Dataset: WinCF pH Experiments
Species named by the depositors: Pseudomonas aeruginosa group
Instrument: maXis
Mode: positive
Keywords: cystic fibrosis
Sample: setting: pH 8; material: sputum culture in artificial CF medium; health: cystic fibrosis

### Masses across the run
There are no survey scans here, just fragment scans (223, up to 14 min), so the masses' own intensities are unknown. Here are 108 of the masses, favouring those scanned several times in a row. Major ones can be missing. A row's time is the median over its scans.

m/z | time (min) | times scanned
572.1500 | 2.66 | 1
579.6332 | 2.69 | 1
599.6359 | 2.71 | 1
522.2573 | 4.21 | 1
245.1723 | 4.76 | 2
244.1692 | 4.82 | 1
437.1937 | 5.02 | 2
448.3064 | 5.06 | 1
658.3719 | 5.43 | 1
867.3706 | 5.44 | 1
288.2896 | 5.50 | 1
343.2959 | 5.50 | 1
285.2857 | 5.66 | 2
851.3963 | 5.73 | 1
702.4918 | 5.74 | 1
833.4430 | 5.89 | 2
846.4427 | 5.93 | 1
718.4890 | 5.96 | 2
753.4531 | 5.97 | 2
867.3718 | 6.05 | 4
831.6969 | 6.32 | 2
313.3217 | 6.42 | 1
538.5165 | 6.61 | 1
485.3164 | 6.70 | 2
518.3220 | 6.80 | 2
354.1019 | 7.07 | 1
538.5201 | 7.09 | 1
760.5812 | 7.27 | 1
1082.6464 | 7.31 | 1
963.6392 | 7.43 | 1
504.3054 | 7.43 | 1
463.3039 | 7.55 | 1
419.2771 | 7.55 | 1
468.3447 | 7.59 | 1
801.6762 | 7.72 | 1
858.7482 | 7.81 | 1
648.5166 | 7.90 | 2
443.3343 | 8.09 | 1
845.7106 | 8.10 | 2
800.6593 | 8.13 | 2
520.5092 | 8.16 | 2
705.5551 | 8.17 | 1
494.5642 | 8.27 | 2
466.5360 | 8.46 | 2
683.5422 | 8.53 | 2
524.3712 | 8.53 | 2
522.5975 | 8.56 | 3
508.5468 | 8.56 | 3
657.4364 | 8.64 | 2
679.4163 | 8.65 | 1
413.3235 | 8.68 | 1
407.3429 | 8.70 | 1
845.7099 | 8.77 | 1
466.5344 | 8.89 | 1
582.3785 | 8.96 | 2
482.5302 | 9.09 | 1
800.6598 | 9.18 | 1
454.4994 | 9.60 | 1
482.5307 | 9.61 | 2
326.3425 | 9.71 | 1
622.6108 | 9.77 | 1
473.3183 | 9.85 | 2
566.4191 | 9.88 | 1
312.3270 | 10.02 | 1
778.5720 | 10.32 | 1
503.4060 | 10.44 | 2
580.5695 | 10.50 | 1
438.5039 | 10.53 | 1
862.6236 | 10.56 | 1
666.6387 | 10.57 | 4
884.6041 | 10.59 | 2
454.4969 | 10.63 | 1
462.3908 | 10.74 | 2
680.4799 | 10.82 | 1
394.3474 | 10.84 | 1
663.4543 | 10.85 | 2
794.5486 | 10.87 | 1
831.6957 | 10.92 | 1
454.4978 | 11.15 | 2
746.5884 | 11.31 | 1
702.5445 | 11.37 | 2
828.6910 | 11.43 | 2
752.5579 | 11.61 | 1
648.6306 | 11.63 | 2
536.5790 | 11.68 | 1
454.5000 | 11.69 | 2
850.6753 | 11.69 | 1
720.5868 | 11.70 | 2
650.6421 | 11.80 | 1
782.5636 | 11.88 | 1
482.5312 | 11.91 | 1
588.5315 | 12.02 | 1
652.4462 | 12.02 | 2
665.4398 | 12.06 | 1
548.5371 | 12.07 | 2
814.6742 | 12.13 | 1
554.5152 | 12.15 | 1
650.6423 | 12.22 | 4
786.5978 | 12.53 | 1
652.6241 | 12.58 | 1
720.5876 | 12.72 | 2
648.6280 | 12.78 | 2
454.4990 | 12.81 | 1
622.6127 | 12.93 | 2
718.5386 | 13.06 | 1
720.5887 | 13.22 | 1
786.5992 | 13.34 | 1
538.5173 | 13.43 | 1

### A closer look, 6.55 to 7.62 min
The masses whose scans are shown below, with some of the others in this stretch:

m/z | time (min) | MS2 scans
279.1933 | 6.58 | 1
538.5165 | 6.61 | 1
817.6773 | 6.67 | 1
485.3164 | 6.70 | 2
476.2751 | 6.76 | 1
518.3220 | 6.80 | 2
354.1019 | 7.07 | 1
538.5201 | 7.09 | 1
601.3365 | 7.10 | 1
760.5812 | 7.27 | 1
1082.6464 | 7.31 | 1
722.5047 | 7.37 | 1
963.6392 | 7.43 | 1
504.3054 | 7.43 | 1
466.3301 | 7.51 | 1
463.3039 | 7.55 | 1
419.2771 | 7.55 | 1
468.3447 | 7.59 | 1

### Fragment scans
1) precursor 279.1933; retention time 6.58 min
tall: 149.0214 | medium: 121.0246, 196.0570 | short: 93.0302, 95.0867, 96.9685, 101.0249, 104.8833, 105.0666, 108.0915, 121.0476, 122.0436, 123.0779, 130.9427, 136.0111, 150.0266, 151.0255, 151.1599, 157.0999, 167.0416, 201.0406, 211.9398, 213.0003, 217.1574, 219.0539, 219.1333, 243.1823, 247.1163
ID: Best ion formula, uncertain: C15H28NaO3+.

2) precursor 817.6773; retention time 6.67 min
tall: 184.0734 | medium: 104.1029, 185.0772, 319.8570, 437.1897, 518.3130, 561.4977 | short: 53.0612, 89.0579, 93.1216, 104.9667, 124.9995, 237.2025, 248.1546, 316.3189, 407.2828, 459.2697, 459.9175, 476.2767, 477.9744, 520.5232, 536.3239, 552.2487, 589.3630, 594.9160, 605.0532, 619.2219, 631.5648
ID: Tentatively the lipid PC O-38:2 (C46H90NO7P, [M+NH4]+). (p = 0.62).
Peak formulas, by exact mass:
561.4977 = C33H70O4P+
316.3189 = C19H42NO2+
124.9995 = C2H6O4P+

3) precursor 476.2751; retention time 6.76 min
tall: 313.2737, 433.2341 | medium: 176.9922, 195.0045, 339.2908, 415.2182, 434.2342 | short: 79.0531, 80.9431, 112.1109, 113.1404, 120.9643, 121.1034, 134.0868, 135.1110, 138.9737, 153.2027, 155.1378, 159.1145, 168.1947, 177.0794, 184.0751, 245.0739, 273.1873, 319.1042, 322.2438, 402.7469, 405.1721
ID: Tentatively the lipid LPE 16:0 (C21H44NO7P, [M+Na]+). (p = 0.58).
Peak formulas, by exact mass:
433.2341 = C19H39NaO7P+ (loss of C2H5N)
313.2737 = C19H37O3+ (loss of C2H7NNaO4P)
176.9922 = C3H7NaO5P+
79.0531 = C6H7+

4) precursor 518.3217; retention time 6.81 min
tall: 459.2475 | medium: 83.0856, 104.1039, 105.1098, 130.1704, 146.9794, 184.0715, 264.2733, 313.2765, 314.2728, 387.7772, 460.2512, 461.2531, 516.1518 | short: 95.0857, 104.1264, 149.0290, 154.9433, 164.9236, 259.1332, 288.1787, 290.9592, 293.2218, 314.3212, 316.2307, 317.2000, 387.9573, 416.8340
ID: Probably LPC 16:0, C24H50NO7P, as [M+Na]+. (p = 0.75).
Peak formulas, by exact mass:
459.2475 = C21H41NaO7P+ (loss of C3H9N)
313.2765 = C22H35N+•
293.2218 = C15H34O3P+
259.1332 = C16H19O3+
95.0857 = C7H11+
83.0856 = C6H11+

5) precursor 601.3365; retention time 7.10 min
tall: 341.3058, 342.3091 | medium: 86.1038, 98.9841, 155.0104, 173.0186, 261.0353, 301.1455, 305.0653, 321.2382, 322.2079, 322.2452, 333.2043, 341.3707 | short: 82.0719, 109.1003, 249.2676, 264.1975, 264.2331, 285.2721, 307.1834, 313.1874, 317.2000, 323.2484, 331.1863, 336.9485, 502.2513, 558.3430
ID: Tentatively the lipid LPI 18:0 (C27H53O12P, [M+H]+).

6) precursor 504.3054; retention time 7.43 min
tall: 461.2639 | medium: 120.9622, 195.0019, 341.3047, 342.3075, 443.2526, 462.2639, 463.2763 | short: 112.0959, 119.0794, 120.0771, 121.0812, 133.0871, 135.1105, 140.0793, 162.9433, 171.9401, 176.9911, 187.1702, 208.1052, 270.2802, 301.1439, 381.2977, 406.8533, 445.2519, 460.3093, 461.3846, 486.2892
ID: Probably LPE 18:0, C23H48NO7P, as [M+Na]+. (p = 0.87).
Peak formulas, by exact mass:
463.2763 = C21H45NaO7P+ (loss of C2H3N)
461.2639 = C21H43NaO7P+ (loss of C2H5N)
443.2526 = C21H41NaO6P+ (loss of C2H7NO)
381.2977 = C21H42NaO4+ (loss of C2H6NO3P)
341.3047 = C21H41O3+ (loss of C2H7NNaO4P)
270.2802 = C17H36NO+
195.0019 = C3H9NaO6P+
187.1702 = C11H23O2+
176.9911 = C3H7NaO5P+

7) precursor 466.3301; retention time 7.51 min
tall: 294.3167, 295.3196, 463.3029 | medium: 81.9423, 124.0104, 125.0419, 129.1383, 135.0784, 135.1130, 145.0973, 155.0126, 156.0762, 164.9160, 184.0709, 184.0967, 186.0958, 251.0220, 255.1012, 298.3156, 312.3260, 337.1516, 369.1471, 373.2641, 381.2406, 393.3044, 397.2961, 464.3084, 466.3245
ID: Best ion formula, uncertain: C23H49NO6P+.

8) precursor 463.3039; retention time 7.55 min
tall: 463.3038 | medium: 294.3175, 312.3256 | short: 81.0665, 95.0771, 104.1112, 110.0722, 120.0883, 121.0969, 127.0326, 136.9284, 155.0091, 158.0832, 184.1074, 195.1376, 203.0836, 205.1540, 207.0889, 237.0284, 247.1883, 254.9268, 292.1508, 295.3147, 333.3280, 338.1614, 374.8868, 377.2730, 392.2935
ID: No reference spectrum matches. No formula scored well. Fragments with one fitting formula: 121.0969 C4H13N2O2+.

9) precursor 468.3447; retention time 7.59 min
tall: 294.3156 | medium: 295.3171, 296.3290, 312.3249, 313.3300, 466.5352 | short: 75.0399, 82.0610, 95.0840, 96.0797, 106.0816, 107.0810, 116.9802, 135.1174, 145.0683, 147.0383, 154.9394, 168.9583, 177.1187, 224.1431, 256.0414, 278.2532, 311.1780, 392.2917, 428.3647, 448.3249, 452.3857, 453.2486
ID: Best ion formula, uncertain: C23H51NO6P+. (p = 0.84).
Peak formulas, by exact mass:
392.2917 = C20H43NO4P+ (loss of C3H8O2)
312.3249 = C20H42NO+ (loss of C3H9O5P)
296.3290 = C20H42N+ (loss of C3H9O6P)
294.3156 = C20H40N+
135.1174 = C10H15+

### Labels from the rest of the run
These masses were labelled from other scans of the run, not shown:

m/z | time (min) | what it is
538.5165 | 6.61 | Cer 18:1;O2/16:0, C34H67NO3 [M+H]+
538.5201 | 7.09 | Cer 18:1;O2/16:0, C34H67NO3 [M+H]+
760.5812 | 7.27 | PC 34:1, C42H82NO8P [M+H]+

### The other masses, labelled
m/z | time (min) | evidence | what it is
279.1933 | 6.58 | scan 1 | tentatively C15H28NaO3+
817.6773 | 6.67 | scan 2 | tentatively PC O-38:2, C46H90NO7P [M+NH4]+
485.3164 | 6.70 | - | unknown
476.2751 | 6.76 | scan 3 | tentatively LPE 16:0, C21H44NO7P [M+Na]+
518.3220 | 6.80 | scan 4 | likely LPC 16:0, C24H50NO7P [M+Na]+
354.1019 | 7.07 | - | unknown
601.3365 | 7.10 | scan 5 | tentatively LPI 18:0, C27H53O12P [M+H]+
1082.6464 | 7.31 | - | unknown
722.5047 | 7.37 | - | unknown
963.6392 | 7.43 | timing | probably [2M+H]+ of the molecule that gives 504.3054 (likely LPE 18:0)
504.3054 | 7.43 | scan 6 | likely LPE 18:0, C23H48NO7P [M+Na]+
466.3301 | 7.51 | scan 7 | tentatively C23H49NO6P+
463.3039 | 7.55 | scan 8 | unknown
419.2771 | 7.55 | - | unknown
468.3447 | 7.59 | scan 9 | tentatively C23H51NO6P+

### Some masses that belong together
- At 7.43 min, 2 masses probably come from one molecule, likely LPE 18:0 (C23H48NO7P): 504.3054 [M+Na]+ and 963.6392 [2M+H]+.